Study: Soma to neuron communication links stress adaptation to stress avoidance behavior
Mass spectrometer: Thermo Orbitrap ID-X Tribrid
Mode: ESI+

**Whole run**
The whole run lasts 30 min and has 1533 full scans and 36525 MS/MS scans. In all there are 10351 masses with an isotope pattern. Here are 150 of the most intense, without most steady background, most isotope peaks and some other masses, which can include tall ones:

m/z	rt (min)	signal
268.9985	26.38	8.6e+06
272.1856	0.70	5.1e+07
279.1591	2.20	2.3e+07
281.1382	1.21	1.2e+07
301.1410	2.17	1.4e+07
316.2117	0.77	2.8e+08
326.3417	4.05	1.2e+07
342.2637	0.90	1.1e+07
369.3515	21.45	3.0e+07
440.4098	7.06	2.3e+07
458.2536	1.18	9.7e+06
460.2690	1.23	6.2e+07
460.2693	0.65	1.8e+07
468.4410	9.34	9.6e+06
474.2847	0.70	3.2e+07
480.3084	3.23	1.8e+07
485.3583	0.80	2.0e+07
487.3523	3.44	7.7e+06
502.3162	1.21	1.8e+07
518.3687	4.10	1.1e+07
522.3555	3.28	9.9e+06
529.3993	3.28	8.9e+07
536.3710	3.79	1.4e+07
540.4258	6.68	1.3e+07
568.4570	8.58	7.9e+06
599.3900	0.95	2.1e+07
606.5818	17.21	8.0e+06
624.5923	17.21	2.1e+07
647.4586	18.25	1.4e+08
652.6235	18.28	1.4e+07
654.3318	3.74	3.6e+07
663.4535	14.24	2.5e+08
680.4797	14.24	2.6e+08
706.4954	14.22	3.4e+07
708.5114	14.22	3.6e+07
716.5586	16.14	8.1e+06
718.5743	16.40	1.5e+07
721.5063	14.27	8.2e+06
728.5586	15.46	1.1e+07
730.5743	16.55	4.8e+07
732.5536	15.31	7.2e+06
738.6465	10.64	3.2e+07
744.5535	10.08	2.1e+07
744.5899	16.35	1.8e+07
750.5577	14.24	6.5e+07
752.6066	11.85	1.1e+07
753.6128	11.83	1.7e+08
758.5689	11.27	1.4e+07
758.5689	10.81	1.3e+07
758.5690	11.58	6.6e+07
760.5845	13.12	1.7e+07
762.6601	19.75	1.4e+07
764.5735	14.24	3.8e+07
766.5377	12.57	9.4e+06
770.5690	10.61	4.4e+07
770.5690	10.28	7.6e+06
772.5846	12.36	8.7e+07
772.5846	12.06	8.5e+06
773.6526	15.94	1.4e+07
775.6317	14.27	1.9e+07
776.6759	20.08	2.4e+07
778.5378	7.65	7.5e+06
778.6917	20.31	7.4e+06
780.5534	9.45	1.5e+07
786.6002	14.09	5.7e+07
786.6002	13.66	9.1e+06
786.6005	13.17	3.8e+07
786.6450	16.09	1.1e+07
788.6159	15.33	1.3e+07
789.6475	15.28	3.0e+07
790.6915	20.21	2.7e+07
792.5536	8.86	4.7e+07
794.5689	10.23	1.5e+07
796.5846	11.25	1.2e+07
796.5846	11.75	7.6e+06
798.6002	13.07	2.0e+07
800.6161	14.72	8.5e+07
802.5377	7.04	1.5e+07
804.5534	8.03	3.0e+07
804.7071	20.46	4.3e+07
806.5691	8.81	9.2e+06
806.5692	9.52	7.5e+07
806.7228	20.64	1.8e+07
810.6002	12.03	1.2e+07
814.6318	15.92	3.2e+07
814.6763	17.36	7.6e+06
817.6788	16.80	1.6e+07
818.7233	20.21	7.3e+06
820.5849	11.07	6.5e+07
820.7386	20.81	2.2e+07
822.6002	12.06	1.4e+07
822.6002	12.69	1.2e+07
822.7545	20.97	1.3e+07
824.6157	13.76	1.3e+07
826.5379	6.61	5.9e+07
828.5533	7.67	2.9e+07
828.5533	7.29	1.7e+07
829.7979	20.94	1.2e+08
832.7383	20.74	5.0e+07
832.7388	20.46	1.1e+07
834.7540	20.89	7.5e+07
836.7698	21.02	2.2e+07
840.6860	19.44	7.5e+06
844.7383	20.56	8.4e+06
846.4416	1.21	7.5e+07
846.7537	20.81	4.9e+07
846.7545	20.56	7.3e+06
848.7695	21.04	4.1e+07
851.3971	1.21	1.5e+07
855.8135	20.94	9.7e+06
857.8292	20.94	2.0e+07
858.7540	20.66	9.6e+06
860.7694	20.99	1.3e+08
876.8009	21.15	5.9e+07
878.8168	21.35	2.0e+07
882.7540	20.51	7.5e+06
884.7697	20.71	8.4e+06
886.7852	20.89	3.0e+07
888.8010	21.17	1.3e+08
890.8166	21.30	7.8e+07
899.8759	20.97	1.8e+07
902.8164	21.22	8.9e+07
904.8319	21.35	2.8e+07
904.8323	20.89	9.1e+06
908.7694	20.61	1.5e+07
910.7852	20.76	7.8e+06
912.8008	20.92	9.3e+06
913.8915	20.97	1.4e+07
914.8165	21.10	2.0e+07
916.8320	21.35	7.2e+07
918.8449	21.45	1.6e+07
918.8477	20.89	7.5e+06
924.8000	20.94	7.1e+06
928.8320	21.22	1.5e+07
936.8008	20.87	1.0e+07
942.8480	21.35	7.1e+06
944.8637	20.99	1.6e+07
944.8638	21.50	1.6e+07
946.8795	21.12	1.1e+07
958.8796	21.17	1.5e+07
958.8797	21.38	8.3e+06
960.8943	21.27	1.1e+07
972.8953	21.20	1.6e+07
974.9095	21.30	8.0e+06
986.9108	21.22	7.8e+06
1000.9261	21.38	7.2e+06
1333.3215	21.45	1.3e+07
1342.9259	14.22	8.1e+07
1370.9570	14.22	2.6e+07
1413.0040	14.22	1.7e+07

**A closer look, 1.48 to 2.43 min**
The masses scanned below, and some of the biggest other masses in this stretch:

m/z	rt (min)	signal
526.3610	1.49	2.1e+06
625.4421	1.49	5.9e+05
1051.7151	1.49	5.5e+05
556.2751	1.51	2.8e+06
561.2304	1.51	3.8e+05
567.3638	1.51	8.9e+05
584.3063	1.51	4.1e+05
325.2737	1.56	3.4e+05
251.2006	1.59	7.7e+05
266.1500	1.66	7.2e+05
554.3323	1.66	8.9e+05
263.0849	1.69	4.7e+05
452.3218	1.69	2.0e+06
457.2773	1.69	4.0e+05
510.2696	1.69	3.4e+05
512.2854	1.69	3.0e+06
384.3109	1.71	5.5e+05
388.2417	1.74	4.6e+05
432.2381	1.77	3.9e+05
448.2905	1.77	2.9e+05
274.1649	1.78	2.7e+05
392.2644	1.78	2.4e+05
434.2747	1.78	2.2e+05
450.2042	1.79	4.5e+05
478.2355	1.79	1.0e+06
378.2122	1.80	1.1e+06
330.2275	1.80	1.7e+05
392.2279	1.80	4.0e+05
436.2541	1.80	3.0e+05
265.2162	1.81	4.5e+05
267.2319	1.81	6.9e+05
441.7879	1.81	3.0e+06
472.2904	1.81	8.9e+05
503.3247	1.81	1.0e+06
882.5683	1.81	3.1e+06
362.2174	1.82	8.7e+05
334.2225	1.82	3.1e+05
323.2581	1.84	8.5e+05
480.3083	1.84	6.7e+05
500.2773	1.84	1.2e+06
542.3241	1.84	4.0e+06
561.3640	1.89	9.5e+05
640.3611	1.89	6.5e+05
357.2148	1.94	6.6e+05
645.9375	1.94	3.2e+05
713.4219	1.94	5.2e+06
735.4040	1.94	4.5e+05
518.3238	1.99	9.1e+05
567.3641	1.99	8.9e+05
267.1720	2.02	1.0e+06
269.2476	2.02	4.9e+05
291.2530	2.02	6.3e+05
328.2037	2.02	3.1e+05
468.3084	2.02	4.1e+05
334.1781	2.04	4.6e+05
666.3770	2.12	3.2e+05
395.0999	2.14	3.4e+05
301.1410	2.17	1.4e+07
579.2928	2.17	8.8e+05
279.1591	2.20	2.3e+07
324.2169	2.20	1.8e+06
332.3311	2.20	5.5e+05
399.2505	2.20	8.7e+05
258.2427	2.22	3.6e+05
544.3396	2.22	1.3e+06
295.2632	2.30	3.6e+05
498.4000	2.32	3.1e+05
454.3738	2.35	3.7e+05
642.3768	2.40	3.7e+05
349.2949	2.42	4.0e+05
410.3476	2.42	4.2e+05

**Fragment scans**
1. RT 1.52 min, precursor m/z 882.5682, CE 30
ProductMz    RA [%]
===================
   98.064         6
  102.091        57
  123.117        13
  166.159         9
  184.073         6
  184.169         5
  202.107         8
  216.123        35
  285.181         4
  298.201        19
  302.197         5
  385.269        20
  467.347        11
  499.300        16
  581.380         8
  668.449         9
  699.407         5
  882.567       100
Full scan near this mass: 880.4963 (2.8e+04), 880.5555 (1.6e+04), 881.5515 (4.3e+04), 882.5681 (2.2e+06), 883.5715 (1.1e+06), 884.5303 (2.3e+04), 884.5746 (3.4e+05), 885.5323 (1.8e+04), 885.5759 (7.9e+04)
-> Fragments with one fitting formula: 166.159 C11H20N+, 123.117 C9H15+, 102.091 C5H12NO+. Formula: undetermined. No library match.

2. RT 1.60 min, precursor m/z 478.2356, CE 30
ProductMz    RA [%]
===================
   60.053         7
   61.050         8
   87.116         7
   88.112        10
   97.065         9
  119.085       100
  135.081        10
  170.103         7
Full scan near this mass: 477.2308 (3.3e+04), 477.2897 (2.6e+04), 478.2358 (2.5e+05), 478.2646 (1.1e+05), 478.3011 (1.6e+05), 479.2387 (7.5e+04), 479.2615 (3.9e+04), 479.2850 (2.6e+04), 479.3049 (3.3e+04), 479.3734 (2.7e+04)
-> Fragments with one fitting formula: 170.103 C6H12N5O+, 119.085 C9H11+, 97.065 C6H9O+, 88.112 C5H14N+. Formula candidates: C25H29FN7O2+, score 0.31. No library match. The spectrum may be mixed.

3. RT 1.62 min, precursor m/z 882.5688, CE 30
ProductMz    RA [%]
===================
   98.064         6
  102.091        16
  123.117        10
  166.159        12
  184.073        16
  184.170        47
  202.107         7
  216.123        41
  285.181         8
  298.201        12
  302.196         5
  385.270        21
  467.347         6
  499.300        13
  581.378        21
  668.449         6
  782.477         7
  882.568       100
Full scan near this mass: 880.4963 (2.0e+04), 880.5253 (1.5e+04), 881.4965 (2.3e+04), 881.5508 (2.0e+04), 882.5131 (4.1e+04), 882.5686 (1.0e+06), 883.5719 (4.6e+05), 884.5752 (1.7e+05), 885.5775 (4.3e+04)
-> Fragments with one fitting formula: 166.159 C11H20N+, 123.117 C9H15+, 102.091 C5H12NO+. Formula: undetermined. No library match.

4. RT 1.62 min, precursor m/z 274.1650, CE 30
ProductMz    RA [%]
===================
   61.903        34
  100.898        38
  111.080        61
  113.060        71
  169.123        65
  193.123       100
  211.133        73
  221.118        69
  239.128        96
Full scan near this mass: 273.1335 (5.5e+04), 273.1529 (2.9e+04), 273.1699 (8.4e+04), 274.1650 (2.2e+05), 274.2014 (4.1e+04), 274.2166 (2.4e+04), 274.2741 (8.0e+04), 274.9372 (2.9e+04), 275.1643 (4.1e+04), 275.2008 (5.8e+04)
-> Peaks explained: 239.128 C13H19O4+, 211.133 C12H19O3+, 193.123 C12H17O2+. Likely formula C13H20O5 ([M+NH4]+, ion C13H24NO5+).

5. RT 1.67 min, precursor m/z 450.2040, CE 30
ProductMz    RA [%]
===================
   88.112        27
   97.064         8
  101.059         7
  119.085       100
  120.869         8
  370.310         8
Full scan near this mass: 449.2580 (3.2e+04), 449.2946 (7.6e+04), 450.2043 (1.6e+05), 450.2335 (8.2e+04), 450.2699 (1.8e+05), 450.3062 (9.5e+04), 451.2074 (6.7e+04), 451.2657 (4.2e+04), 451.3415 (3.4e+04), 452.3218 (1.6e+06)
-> Fragments with one fitting formula: 119.085 C9H11+, 101.059 C5H9O2+, 97.064 C6H9O+, 88.112 C5H14N+. Formula candidates: C23H33NO6P+, score 0.34; C24H33ClNO5+, score 0.09. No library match. The spectrum may be mixed.

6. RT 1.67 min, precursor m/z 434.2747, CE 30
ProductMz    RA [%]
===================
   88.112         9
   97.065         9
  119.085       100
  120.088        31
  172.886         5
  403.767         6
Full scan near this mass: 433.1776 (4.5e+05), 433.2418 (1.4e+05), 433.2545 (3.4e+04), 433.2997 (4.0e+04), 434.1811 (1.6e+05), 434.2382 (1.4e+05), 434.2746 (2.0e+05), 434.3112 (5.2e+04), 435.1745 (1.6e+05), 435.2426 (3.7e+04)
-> Fragments with one fitting formula: 119.085 C9H11+, 97.065 C6H9O+, 88.112 C5H14N+. Formula: undetermined. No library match. The spectrum may be mixed.

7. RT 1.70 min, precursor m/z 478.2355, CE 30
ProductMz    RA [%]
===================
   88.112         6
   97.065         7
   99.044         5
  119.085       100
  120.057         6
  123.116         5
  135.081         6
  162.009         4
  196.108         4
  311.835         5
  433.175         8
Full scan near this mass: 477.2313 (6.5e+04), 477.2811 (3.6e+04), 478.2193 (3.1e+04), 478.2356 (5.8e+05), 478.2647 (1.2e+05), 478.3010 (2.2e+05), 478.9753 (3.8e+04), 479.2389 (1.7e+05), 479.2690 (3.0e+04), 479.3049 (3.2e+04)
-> Fragments with one fitting formula: 119.085 C9H11+, 88.112 C5H14N+. Formula: undetermined. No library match.

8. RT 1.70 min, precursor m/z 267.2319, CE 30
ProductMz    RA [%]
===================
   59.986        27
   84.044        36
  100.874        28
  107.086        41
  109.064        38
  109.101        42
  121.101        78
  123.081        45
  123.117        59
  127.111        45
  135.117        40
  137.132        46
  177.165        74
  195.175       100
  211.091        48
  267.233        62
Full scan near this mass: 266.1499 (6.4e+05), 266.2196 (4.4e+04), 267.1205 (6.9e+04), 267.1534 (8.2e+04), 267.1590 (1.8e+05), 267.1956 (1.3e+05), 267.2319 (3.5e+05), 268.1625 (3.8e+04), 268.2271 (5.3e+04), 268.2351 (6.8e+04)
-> Assigned product ions: 195.175 C13H23O+, 123.117 C9H15+, 121.101 C9H13+. Ion formula C17H31O2+; adduct and structure open.

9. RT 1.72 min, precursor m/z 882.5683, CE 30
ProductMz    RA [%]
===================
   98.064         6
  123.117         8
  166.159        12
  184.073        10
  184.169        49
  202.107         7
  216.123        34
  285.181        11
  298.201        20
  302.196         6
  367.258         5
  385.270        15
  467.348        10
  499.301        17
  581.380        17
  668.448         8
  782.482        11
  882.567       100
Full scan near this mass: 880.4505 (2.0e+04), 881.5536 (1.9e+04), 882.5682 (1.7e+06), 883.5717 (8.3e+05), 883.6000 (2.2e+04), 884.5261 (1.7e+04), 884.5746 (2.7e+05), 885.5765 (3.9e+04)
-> Fragments with one fitting formula: 166.159 C11H20N+, 123.117 C9H15+. Formula: undetermined. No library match.

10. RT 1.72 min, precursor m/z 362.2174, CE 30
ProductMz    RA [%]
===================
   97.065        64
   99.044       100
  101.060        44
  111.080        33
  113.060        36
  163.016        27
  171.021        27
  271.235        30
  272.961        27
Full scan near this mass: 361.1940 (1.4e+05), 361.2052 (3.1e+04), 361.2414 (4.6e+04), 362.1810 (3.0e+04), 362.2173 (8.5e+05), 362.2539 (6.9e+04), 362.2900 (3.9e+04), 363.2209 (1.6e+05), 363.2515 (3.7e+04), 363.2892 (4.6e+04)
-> Fragments: 113.060 C6H9O2+, 101.060 C5H9O2+, 99.044 C5H7O2+, 97.065 C6H9O+. Ion formula C17H32NO7+; adduct and structure open.
Structure candidates for C17H28O7 [M+NH4]+, most likely first:
[6-oxo-6-(2-prop-2-enoyloxyethoxy)hexyl] 6-hydroxyhexanoate, C=CC(=O)OCCOC(=O)CCCCCOC(=O)CCCCCO 11%
C=CC(=O)OCCCOC(C1COC(C)(C)O1)C1COC(C)(C)O1 4%
none of these 85%

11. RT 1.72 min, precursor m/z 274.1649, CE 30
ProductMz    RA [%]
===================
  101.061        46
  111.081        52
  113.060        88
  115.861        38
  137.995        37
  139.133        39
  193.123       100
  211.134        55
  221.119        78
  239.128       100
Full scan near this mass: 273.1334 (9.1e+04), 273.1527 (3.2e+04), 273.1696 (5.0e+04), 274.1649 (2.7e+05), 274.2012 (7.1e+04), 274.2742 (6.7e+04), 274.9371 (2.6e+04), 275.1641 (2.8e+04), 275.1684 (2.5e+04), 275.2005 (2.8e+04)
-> Neutral losses: H2O + NH3 to 239.128. Ion formula C13H24NO5+; adduct and structure open. This scan alone may not settle the call.

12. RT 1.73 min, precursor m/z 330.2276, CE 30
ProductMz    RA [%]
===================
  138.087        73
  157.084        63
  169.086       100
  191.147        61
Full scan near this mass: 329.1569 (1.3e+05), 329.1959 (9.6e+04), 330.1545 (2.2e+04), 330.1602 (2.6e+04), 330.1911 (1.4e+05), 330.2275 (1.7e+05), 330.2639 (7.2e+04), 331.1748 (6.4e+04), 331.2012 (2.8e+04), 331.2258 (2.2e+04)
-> Ion formula probably C17H32NO5+. The spectrum may be mixed.

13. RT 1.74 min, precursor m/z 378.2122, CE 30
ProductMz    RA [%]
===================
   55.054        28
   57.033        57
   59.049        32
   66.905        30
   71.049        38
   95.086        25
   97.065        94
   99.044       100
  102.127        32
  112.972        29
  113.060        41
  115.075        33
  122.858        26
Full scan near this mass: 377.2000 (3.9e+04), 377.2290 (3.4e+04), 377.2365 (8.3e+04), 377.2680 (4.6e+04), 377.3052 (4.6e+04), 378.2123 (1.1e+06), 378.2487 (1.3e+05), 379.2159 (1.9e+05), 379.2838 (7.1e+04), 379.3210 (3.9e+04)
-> Assigned ions: 115.075 C6H11O2+, 113.060 C6H9O2+, 99.044 C5H7O2+, 97.065 C6H9O+, 71.049 C4H7O+, 57.033 C3H5O+. Ion formula probably C17H32NO8+.
Structure candidates for C17H28O8 [M+NH4]+, most likely first:
C(OCC(COCC1CO1)(COCC1CO1)COCC1CO1)C1CO1 22%
bis[3-(oxiran-2-ylmethoxy)propyl] pentanedioate, O=C(CCCC(=O)OCCCOCC1CO1)OCCCOCC1CO1 6%
none of these 72%

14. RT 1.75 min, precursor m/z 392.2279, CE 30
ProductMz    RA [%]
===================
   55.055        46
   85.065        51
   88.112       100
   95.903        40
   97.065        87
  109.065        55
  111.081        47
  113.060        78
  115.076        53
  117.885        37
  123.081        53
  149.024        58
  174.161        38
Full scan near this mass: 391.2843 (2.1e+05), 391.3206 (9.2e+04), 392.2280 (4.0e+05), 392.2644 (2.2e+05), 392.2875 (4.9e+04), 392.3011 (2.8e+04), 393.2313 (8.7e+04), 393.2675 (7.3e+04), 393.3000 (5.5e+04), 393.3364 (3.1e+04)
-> Ion formula probably C18H34NO8+. This scan alone may not settle the call.

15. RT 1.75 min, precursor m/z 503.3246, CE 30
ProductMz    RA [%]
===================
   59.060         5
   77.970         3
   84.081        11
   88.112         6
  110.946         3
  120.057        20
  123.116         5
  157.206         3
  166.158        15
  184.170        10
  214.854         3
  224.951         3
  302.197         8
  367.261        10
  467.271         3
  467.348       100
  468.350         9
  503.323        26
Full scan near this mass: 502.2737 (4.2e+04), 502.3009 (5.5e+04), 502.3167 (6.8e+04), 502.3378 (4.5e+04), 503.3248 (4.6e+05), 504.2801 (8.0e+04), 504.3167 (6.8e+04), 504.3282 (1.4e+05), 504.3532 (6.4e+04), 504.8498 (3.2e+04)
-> Neutral losses: HCl to 467.348. Fragments with one fitting formula: 166.158 C11H20N+, 88.112 C5H14N+, 84.081 C5H10N+. Formula candidates: C26H48ClN2O5+, score 0.20. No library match.

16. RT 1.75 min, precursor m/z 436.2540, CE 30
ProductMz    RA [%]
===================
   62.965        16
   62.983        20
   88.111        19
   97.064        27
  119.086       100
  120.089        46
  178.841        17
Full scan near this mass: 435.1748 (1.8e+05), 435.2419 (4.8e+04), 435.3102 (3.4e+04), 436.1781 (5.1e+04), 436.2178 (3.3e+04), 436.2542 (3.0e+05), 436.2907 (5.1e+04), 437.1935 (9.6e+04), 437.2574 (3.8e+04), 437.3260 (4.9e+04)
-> Fragments with one fitting formula: 119.086 C9H11+, 97.064 C6H9O+. Formula: undetermined. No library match.

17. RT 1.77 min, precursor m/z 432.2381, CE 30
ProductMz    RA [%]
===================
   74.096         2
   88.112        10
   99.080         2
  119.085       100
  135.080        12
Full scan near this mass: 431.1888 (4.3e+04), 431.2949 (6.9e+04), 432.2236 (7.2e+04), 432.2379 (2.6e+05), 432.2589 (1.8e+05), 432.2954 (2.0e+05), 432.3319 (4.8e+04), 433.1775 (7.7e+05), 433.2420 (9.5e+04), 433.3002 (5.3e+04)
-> Assigned product ions: 135.080 C9H11O+, 119.085 C9H11+. Ion formula C24H34NO6+; adduct and structure open.

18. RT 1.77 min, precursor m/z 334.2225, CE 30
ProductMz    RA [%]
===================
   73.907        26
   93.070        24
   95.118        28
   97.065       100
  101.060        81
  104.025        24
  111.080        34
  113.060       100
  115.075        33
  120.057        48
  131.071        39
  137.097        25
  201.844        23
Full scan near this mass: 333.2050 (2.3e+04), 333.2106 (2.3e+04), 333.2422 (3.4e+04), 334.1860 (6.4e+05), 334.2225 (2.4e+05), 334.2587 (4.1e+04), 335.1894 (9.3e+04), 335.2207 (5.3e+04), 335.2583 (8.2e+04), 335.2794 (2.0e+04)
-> Fragments: 113.060 C6H9O2+, 101.060 C5H9O2+, 97.065 C6H9O+. Likely formula C16H28O6 ([M+NH4]+, ion C16H32NO6+). The spectrum may be mixed.

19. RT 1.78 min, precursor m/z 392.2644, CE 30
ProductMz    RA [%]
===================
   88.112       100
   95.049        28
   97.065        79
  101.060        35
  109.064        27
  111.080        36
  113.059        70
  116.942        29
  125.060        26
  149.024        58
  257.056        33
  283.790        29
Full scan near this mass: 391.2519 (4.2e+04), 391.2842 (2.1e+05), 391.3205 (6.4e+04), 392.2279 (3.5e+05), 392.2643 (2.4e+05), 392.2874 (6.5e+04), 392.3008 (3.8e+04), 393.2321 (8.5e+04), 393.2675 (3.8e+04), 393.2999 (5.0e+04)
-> Assigned ions: 113.059 C6H9O2+, 111.080 C7H11O+, 101.060 C5H9O2+, 97.065 C6H9O+, 95.049 C6H7O+, 88.112 C5H14N+. Ion formula probably C19H38NO7+. The spectrum may be mixed.

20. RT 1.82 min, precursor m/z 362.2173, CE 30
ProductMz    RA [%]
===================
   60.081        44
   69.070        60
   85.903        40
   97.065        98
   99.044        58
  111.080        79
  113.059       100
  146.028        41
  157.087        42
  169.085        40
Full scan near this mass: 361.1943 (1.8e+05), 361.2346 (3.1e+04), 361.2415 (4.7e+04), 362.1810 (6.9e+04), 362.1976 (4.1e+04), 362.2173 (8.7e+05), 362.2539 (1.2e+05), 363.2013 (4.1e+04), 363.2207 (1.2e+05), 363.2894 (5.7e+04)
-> Ion formula C17H32NO7+; adduct and structure open. This scan alone may not settle the call.

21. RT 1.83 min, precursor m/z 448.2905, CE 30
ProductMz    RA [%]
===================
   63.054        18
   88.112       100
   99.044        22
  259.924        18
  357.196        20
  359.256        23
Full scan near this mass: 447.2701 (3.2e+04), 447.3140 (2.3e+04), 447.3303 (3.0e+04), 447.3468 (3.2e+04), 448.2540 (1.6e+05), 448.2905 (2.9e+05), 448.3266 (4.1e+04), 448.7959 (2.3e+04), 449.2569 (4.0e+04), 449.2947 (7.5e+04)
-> Fragments with one fitting formula: 99.044 C5H7O2+, 88.112 C5H14N+. Formula: undetermined. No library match.

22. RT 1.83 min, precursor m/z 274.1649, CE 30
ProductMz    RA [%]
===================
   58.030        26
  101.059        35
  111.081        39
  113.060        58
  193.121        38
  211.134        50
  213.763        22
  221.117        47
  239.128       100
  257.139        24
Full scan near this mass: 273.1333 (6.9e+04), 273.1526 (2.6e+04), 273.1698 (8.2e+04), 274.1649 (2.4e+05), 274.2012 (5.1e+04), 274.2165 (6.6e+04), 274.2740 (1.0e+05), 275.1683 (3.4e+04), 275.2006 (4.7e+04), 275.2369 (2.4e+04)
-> Neutral losses: H2O + NH3 to 239.128. Peaks explained: 221.117 C13H17O3+, 193.121 C12H17O2+, 113.060 C6H9O2+, 111.081 C7H11O+. Likely formula C13H20O5 ([M+NH4]+, ion C13H24NO5+). The spectrum may be mixed.

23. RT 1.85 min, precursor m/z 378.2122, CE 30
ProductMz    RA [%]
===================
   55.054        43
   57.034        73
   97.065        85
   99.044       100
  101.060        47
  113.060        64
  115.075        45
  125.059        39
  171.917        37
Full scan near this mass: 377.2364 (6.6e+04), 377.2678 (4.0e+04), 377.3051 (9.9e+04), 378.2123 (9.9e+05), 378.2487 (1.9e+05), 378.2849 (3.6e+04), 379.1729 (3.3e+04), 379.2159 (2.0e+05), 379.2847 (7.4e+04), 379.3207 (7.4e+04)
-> Fragment formulas: 99.044 C5H7O2+, 97.065 C6H9O+, 57.034 C3H5O+. Likely formula C17H28O8 ([M+NH4]+, ion C17H32NO8+).
Structure candidates for C17H28O8 [M+NH4]+, most likely first:
C(OCC(COCC1CO1)(COCC1CO1)COCC1CO1)C1CO1 29%
CCC(=O)OCC(COC(=O)CC)(COC(=O)CC)COC(=O)CC 5%
none of these 66%

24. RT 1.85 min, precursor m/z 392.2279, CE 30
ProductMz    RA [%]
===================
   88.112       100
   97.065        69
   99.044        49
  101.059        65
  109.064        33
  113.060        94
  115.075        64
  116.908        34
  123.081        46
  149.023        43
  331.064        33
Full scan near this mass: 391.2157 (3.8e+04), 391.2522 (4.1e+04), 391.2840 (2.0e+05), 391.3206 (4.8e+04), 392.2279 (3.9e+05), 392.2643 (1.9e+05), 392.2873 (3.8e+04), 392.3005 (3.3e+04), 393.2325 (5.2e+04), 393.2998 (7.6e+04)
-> Assigned ions: 115.075 C6H11O2+, 113.060 C6H9O2+, 101.059 C5H9O2+, 99.044 C5H7O2+, 97.065 C6H9O+, 88.112 C5H14N+. Ion formula probably C18H34NO8+.

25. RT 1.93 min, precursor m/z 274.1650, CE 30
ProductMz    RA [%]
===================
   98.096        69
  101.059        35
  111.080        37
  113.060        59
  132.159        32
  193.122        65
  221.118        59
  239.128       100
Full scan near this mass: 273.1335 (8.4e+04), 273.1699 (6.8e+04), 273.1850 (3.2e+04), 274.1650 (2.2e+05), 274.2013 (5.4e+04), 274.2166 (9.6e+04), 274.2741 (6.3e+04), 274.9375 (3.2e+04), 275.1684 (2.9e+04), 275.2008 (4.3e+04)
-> Peaks explained: 239.128 C13H19O4+, 193.122 C12H17O2+, 113.060 C6H9O2+. Ion formula C13H24NO5+; adduct and structure open.

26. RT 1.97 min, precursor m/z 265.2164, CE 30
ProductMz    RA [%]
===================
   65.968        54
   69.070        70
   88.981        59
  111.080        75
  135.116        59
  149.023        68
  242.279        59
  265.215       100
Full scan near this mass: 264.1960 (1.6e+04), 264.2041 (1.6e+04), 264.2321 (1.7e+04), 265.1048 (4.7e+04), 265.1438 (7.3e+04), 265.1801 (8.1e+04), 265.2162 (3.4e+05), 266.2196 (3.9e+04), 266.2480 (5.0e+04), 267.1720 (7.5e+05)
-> Ion formula C17H29O2+; adduct and structure open. This scan alone may not settle the call.

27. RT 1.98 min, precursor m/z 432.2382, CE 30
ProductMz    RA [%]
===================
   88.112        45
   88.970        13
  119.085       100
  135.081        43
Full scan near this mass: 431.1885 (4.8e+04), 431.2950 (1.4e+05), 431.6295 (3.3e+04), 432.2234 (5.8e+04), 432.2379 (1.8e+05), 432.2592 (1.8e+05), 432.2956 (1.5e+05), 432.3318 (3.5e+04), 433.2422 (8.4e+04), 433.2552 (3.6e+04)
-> Ion formula probably C24H34NO6+. This scan alone may not settle the call. The spectrum may be mixed.

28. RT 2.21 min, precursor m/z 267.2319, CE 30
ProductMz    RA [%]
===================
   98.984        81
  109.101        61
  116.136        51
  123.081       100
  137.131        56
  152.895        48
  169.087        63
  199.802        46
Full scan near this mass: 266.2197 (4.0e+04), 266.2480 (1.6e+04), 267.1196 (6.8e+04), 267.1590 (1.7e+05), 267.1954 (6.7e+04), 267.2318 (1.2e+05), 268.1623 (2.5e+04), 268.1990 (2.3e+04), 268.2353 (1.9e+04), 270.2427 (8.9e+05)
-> Assigned product ions: 123.081 C8H11O+, 109.101 C8H13+. Ion formula probably C17H31O2+. Some main peaks are unassigned, so the spectrum may be mixed. The spectrum may be mixed.

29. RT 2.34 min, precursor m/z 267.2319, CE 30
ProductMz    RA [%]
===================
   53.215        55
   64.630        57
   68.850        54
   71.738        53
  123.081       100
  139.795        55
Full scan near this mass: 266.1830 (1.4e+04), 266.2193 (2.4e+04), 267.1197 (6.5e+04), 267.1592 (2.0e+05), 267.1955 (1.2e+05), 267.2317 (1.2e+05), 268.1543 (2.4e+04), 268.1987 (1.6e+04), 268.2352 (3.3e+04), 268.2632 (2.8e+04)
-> Ion formula C17H31O2+; adduct and structure open. This scan alone may not settle the call. Some main peaks are unassigned, so the spectrum may be mixed. The spectrum may be mixed.

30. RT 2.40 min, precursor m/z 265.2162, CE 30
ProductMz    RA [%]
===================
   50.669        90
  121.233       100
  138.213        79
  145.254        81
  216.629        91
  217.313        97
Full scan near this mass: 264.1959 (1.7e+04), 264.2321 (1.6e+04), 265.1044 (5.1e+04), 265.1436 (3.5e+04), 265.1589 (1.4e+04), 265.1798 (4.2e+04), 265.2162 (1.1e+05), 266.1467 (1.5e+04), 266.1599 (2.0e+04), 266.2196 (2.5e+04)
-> Ion formula probably C17H29O2+. May be an in-source fragment. Some main peaks are unassigned, so the spectrum may be mixed. The spectrum may be mixed.

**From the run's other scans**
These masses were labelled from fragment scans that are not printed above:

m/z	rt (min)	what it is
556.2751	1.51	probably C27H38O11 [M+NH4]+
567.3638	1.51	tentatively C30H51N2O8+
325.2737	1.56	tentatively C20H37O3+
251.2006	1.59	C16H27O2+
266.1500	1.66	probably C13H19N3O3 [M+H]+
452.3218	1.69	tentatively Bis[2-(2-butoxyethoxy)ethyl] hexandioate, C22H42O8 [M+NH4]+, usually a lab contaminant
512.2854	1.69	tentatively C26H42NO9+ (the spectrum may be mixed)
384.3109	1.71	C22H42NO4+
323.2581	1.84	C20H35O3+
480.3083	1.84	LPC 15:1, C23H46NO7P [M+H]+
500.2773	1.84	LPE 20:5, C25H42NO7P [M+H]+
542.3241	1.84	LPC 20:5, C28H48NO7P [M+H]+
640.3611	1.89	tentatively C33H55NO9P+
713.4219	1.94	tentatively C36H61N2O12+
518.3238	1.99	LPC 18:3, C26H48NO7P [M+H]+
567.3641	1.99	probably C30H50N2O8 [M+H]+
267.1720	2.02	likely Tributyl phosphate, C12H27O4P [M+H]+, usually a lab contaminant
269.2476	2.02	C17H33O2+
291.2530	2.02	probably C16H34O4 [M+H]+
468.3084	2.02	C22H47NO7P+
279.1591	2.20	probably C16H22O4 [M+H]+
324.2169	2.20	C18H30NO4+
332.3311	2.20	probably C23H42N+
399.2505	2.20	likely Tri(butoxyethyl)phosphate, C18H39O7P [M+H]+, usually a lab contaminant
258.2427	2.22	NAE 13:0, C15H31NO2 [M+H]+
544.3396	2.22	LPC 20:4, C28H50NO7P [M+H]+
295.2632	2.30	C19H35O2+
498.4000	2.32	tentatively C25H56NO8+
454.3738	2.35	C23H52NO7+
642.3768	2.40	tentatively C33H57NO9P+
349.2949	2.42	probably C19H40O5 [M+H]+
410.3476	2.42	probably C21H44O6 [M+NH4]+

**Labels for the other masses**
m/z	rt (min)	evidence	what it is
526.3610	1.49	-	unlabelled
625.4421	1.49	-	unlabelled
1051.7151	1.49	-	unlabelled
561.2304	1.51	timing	probably [M+Na]+ of the molecule that gives 556.2751 (C27H38O11)
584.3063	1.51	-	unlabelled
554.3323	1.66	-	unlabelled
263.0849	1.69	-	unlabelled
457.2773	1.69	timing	probably [M+Na]+ of the molecule that gives 452.3218 (tentatively Bis[2-(2-butoxyethoxy)ethyl] hexandioate), usually a lab contaminant
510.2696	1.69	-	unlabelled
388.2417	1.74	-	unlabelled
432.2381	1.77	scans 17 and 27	C24H34NO6+
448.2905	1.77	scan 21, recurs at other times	unlabelled (perhaps background, or a peak's tail)
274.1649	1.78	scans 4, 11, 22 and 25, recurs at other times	probably C13H20O5 [M+NH4]+ (perhaps background, or a peak's tail)
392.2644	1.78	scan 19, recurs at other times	tentatively C19H38NO7+ (the spectrum may be mixed) (perhaps background, or a peak's tail)
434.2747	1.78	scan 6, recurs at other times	unlabelled (perhaps background, or a peak's tail)
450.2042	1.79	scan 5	unlabelled
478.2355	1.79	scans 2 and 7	unlabelled
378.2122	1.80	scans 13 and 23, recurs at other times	probably C17H28O8 [M+NH4]+ (perhaps background, or a peak's tail)
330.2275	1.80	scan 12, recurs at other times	tentatively C17H32NO5+ (the spectrum may be mixed) (perhaps background, or a peak's tail)
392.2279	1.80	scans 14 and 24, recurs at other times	tentatively C18H34NO8+ (perhaps background, or a peak's tail)
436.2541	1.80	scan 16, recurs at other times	unlabelled (perhaps background, or a peak's tail)
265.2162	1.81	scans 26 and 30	probably C17H29O2+
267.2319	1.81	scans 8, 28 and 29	C17H31O2+
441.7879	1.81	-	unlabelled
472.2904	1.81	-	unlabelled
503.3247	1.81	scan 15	unlabelled
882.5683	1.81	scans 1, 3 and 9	unlabelled
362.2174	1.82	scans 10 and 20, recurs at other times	C17H32NO7+ (perhaps background, or a peak's tail)
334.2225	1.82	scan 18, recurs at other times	probably C16H28O6 [M+NH4]+ (the spectrum may be mixed) (perhaps background, or a peak's tail)
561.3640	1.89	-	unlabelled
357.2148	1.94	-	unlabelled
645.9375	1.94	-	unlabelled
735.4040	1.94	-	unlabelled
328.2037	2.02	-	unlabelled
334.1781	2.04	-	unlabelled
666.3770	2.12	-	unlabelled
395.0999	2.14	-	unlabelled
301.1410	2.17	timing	probably [M+Na]+ of the molecule that gives 279.1591 (C16H22O4)
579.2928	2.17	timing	probably [2M+Na]+ of the molecule that gives 279.1591 (C16H22O4)

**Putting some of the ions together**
- At 1.51 min, 2 masses probably come from one molecule, C27H38O11: 556.2751 [M+NH4]+ and 561.2304 [M+Na]+.
- At 1.69 min, 2 masses probably come from one molecule, tentatively Bis[2-(2-butoxyethoxy)ethyl] hexandioate (C22H42O8), usually a lab contaminant: 452.3218 [M+NH4]+ and 457.2773 [M+Na]+.
- At 2.20 min, 3 masses probably come from one molecule, C16H22O4: 279.1591 [M+H]+, 301.1410 [M+Na]+ and 579.2928 [2M+Na]+.